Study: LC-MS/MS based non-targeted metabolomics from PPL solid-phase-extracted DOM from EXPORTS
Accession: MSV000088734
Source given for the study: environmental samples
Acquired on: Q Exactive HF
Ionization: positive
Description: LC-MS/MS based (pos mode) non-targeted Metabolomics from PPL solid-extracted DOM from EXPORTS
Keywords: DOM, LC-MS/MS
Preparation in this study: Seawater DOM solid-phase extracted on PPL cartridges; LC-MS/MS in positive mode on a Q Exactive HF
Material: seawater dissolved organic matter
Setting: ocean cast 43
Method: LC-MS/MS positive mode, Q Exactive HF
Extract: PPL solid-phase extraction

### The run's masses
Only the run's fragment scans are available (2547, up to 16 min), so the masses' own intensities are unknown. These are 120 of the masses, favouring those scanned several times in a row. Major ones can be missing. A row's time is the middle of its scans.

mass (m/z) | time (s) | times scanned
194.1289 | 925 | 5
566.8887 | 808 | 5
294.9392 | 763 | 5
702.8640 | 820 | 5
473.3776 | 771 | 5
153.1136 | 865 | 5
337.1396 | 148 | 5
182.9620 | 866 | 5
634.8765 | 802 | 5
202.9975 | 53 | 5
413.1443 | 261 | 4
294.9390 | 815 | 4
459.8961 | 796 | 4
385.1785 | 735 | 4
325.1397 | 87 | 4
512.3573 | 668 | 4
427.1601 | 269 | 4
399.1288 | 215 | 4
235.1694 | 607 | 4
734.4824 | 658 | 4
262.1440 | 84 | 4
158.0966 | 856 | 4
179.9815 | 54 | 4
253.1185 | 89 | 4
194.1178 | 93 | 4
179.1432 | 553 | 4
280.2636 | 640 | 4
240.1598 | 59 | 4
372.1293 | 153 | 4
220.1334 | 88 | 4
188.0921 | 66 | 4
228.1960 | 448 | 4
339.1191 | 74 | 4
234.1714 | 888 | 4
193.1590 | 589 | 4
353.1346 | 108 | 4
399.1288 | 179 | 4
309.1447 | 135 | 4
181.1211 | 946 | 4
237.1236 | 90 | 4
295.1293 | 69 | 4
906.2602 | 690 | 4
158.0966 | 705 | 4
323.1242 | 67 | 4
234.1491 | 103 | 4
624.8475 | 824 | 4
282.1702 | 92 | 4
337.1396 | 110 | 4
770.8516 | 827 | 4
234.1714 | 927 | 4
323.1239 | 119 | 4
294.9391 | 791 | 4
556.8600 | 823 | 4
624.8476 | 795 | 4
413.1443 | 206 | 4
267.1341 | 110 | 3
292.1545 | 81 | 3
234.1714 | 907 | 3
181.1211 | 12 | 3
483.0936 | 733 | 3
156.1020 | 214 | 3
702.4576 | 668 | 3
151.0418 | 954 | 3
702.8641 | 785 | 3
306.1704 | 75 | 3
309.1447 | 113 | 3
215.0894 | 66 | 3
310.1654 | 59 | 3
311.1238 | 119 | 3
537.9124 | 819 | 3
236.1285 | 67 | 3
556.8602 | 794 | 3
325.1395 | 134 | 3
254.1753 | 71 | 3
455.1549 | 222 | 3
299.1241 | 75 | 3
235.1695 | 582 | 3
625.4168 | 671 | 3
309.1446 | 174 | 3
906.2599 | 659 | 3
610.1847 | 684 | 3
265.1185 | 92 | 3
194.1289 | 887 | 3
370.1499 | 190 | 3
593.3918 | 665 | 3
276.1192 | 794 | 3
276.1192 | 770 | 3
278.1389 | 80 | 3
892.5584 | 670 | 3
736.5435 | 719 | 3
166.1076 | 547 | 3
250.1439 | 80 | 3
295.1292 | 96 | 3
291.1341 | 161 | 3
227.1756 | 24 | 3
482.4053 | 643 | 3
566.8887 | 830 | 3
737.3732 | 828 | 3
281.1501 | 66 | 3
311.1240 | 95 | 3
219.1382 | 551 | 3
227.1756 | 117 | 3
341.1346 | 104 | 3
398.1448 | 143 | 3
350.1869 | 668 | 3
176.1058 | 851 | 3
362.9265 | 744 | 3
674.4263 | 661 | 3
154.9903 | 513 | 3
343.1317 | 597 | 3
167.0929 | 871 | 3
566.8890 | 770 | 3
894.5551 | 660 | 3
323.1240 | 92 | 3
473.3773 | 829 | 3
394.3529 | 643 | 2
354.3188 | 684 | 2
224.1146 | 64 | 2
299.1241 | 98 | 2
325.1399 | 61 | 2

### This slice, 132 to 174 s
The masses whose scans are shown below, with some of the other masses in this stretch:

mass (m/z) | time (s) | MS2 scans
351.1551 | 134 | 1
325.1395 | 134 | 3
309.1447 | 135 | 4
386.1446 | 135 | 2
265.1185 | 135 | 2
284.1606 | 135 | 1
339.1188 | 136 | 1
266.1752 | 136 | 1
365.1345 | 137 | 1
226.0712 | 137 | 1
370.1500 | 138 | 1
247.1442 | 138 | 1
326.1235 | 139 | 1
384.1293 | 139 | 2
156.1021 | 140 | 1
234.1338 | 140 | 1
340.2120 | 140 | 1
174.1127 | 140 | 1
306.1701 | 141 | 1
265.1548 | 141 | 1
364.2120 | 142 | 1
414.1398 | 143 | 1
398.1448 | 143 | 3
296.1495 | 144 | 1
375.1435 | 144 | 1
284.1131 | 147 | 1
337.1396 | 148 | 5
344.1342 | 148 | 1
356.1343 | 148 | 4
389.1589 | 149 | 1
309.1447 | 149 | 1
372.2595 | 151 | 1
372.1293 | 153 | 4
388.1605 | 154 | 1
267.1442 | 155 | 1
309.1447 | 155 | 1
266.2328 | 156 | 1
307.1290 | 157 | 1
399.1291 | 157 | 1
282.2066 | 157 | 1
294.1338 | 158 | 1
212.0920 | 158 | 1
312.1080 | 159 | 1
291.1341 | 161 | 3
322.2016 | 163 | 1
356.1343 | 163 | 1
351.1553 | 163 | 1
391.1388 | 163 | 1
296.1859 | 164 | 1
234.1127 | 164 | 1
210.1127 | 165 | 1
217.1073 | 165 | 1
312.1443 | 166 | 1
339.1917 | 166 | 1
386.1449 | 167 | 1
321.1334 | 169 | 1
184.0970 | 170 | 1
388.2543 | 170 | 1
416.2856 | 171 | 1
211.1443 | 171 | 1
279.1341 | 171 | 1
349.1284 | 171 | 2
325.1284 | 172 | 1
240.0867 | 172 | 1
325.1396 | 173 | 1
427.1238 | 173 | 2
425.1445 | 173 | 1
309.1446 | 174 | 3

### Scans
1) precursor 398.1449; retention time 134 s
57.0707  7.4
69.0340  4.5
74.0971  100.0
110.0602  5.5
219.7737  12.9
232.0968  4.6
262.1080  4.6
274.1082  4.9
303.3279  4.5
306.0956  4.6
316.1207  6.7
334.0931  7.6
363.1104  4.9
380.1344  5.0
Assigned product ions: 334.0931 C16H16NO7+, 110.0602 C6H8NO+, 74.0971 C4H12N+, 57.0707 C4H9+. Tentative composition C18H24NO9+. Confidence 0.60.

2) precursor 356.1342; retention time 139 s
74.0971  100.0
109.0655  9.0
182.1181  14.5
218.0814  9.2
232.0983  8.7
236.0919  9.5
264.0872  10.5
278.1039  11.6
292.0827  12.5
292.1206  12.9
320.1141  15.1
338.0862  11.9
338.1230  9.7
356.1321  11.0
Assigned product ions: 320.1141 C16H18NO6+, 182.1181 C10H16NO2+, 74.0971 C4H12N+. C16H22NO8+; most likely C16H21NO8 as [M+H]+. No structure assigned. Confidence 0.87.

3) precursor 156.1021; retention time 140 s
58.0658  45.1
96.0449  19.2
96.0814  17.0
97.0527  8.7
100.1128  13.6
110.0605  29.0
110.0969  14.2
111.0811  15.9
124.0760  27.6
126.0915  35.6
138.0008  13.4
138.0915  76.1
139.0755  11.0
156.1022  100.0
Fragments: 138.0915 C8H12NO+, 58.0658 C3H8N+. C8H14NO2+; most likely C8H13NO2 as [M+H]+. No structure assigned. Confidence 0.81.

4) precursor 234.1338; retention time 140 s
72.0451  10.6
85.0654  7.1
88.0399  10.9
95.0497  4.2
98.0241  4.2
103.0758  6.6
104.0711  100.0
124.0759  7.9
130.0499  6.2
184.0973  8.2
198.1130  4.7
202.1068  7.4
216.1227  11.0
Fragment formulas: 104.0711 C4H10NO2+, 88.0399 C3H6NO2+. [M+H]+ of C10H19NO5; best candidate, uncertain: Methyl pantothenate, COC(=O)CCNC(=O)C(O)C(C)(C)CO. Confidence 0.64.
Possible structures for C10H19NO5 [M+H]+ (probability):
- Methyl pantothenate, COC(=O)CCNC(=O)C(O)C(C)(C)CO (0.64)
- something else (0.36)

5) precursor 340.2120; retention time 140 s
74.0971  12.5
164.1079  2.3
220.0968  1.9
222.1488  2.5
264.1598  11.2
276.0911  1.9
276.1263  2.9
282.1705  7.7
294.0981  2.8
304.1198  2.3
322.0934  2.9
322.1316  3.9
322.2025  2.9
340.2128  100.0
Tentative composition C18H30NO5+. Confidence 0.76.

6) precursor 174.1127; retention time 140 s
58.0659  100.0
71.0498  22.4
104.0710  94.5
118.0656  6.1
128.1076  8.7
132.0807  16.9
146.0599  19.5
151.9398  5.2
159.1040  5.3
C8H16NO3+; most likely C8H15NO3 as [M+H]+. No structure assigned. Confidence 0.99. Class: Carboxylic acids and derivatives.

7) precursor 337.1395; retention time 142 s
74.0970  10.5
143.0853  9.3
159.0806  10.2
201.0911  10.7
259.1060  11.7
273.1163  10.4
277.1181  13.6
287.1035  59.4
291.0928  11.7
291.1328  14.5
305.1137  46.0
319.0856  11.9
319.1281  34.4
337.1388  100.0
Tentative composition C16H21N2O6+. A better scan would help confirm this. Confidence 0.79.

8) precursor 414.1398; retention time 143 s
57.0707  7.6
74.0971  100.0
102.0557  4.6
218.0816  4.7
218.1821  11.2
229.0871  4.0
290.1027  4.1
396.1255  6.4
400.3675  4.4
Formula candidates: C18H24NO10+, score 0.90. If right, neutral C18H23NO10, [M+H]+. Small ions: 74.0971 C4H12N+.

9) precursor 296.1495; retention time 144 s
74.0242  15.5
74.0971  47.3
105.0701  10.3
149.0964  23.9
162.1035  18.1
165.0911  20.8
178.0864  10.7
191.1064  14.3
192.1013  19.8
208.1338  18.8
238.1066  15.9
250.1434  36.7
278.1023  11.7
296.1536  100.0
Small ions: 162.1035 C9H12N3+, 149.0964 C10H13O+, 105.0701 C8H9+, 74.0971 C4H12N+, 74.0242 C2H4NO2+.

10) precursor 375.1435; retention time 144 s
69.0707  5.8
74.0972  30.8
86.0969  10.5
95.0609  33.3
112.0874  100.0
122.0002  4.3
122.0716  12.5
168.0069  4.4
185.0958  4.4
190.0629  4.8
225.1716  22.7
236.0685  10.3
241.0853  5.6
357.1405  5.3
Small ions: 122.0716 C6H8N3+, 112.0874 C5H10N3+, 95.0609 C5H7N2+, 86.0969 C5H12N+.

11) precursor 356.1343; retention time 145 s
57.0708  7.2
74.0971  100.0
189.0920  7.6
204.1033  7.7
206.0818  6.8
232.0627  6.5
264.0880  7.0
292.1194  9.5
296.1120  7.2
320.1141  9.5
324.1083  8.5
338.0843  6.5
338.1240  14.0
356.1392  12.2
The ion is C16H22NO8+. Confidence 0.94.

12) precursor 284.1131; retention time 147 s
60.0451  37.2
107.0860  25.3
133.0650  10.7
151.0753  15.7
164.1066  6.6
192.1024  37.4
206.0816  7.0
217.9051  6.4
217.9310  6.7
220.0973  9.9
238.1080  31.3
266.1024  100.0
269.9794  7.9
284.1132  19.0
Peaks explained: 266.1024 C13H16NO5+, 192.1024 C11H14NO2+. C13H18NO6+; most likely C13H17NO6 as [M+H]+. No structure assigned. Confidence 0.97.

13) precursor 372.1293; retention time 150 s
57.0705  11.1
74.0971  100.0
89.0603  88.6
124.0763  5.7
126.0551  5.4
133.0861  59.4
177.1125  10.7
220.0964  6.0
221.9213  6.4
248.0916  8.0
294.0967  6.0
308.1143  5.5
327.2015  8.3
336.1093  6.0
Assigned product ions: 133.0861 C6H13O3+, 89.0603 C4H9O2+, 74.0971 C4H12N+, 57.0705 C4H9+. C16H22NO9+; most likely C16H21NO9 as [M+H]+. No structure assigned. Confidence 0.92.

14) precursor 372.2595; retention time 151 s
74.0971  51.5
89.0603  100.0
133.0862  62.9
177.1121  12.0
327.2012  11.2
The ion is C16H38NO8+. Confidence 0.99.

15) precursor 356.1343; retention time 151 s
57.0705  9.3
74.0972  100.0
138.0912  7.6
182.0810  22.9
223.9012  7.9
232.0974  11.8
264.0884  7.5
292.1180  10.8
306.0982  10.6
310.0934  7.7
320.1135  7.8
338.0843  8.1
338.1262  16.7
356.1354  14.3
C16H22NO8+; most likely C16H21NO8 as [M+H]+. No structure assigned. Confidence 0.91.

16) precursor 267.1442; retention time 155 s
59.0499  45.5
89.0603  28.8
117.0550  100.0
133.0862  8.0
Peaks explained: 133.0862 C6H13O3+, 117.0550 C5H9O3+, 89.0603 C4H9O2+, 59.0499 C3H7O+. C11H23O7+; most likely C11H22O7 as [M+H]+. No structure assigned. Confidence 0.95.
Possible structures for C11H22O7 [M+H]+ (probability):
- COC(=O)COCCOCCOCCOCCO (0.22)
- something else (0.78)

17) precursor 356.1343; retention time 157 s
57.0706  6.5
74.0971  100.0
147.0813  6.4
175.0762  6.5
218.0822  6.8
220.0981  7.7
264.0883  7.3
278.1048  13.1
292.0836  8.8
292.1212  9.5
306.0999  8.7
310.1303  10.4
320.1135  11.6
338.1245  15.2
Tentative composition C16H22NO8+. Confidence 0.89.

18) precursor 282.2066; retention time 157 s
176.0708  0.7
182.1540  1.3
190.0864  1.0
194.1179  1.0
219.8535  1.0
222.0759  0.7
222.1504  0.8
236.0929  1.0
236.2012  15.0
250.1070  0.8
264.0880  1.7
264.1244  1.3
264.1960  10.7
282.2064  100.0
The ion is C16H28NO3+. Confidence 0.99.

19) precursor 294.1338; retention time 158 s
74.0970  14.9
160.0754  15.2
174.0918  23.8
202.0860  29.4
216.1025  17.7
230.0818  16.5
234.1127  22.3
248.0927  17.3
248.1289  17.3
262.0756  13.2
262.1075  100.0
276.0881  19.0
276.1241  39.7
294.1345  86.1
Fragment formulas: 276.1241 C15H18NO4+, 262.1075 C14H16NO4+. The ion is C15H20NO5+. Confidence 1.00.

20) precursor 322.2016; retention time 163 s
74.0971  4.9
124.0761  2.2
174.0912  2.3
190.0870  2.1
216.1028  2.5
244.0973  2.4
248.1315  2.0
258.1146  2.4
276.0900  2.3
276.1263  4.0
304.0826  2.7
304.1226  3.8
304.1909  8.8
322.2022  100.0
The ion is C18H28NO4+. Confidence 0.93.

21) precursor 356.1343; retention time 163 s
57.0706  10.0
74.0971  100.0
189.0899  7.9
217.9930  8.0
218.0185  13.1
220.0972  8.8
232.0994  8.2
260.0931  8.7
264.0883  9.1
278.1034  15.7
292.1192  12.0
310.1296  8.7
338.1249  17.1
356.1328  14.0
Assigned ions: 338.1249 C16H20NO7+, 292.1192 C15H18NO5+, 278.1034 C14H16NO5+, 74.0971 C4H12N+. C16H22NO8+; most likely C16H21NO8 as [M+H]+. No structure assigned. Confidence 0.85.

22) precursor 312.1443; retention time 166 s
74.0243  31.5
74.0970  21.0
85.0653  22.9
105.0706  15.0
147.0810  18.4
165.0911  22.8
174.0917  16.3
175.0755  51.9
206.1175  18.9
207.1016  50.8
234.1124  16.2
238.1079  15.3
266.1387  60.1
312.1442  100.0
C15H22NO6+; most likely C15H21NO6 as [M+H]+. No structure assigned. Confidence 0.95.
Possible structures for C15H21NO6 [M+H]+ (probability):
- Domoic acid, CC(=CC=CC(C)C(=O)O)C1CNC(C(=O)O)C1CC(=O)O (0.41)
- something else (0.59)

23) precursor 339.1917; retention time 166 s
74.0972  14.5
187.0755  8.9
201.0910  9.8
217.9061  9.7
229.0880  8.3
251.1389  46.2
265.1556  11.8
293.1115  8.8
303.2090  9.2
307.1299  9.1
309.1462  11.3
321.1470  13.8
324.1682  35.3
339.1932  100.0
Small ions: 74.0972 C4H12N+.

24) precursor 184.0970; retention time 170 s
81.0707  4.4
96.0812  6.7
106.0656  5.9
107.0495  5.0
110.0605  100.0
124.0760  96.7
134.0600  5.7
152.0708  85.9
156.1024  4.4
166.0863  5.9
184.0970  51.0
C9H14NO3+; most likely C9H13NO3 as [M+H]+. No structure assigned. Confidence 0.82.

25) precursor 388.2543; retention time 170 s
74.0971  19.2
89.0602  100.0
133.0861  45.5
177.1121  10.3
Assigned ions: 177.1121 C8H17O4+, 133.0861 C6H13O3+, 89.0602 C4H9O2+. Octaethylene glycol, OCCOCCOCCOCCOCCOCCOCCOCCO; C16H34O9, [M+NH4]+. No standard was run. Confidence 0.90.
Possible structures for C16H34O9 [M+NH4]+ (probability):
- Octaethylene glycol, OCCOCCOCCOCCOCCOCCOCCOCCO (0.90)
- something else (0.10)

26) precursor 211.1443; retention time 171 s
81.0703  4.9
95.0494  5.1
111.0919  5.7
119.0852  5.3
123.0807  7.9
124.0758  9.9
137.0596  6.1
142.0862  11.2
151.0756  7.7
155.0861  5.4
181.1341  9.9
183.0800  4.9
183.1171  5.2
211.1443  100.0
The ion is C11H19N2O2+. Confidence 0.98.

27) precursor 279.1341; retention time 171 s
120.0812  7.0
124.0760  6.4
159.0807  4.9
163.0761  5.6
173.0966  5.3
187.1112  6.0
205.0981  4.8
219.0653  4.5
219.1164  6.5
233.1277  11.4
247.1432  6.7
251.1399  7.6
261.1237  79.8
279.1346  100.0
Tentative composition C14H19N2O4+. Confidence 0.84.

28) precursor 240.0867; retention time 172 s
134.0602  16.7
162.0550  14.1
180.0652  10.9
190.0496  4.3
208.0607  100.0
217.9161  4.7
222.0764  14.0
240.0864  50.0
Fragments: 222.0764 C11H12NO4+, 208.0607 C10H10NO4+, 162.0550 C9H8NO2+, 134.0602 C8H8NO+. C11H14NO5+; most likely C11H13NO5 as [M+H]+. No structure assigned. Confidence 0.96.

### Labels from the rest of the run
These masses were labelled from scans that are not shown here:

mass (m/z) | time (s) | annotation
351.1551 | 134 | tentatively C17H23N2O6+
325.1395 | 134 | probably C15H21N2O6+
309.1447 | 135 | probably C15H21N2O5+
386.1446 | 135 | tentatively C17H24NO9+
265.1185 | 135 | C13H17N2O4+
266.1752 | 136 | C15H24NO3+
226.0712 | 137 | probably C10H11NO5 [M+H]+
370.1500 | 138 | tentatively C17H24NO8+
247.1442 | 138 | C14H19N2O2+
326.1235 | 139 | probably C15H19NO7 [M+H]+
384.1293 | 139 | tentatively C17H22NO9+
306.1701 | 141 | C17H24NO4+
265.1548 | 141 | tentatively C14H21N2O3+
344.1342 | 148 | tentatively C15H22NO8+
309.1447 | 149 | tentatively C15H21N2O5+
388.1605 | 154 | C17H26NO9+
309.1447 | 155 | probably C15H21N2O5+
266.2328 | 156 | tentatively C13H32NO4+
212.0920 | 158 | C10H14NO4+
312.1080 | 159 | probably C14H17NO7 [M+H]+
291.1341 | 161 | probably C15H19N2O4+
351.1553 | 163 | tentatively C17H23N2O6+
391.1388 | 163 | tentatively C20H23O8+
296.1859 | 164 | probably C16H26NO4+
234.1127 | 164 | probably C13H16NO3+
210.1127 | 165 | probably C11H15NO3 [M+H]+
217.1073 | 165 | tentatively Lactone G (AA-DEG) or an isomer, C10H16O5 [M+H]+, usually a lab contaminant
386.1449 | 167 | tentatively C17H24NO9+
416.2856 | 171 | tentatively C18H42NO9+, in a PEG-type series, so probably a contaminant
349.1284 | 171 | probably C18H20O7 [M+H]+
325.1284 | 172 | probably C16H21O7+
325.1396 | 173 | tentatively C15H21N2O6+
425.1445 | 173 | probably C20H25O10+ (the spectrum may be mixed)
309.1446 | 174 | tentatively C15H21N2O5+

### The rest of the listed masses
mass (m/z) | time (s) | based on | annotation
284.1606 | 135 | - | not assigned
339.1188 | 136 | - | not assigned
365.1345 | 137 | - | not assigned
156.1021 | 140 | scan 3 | probably C8H13NO2 [M+H]+
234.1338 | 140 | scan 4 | tentatively Methyl pantothenate, C10H19NO5 [M+H]+
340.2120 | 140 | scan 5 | tentatively C18H30NO5+
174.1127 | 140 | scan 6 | probably C8H15NO3 [M+H]+
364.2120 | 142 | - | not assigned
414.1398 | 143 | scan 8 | not assigned
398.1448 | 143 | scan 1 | tentatively C18H24NO9+
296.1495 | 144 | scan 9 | not assigned
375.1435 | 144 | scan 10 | not assigned
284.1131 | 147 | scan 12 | probably C13H17NO6 [M+H]+
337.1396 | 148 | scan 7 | tentatively C16H21N2O6+
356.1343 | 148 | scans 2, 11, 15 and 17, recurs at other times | probably C16H21NO8 [M+H]+ (perhaps background, or a peak's tail)
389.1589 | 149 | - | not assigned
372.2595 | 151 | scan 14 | C16H38NO8+, in a PEG-type series, so probably a contaminant
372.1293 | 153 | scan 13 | probably C16H21NO9 [M+H]+
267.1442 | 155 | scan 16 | probably C11H22O7 [M+H]+
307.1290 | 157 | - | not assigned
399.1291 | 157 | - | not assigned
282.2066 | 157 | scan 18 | C16H28NO3+
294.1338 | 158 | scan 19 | C15H20NO5+
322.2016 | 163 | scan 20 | C18H28NO4+
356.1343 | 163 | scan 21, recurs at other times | probably C16H21NO8 [M+H]+ (perhaps background, or a peak's tail)
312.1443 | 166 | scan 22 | probably C15H21NO6 [M+H]+
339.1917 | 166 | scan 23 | not assigned
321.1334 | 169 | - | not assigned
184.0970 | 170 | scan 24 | probably C9H13NO3 [M+H]+
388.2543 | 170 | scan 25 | Octaethylene glycol, C16H34O9 [M+NH4]+, usually a lab contaminant
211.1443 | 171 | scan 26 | C11H19N2O2+
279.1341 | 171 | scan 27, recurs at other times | tentatively C14H19N2O4+ (perhaps background, or a peak's tail)
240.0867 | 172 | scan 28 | probably C11H13NO5 [M+H]+
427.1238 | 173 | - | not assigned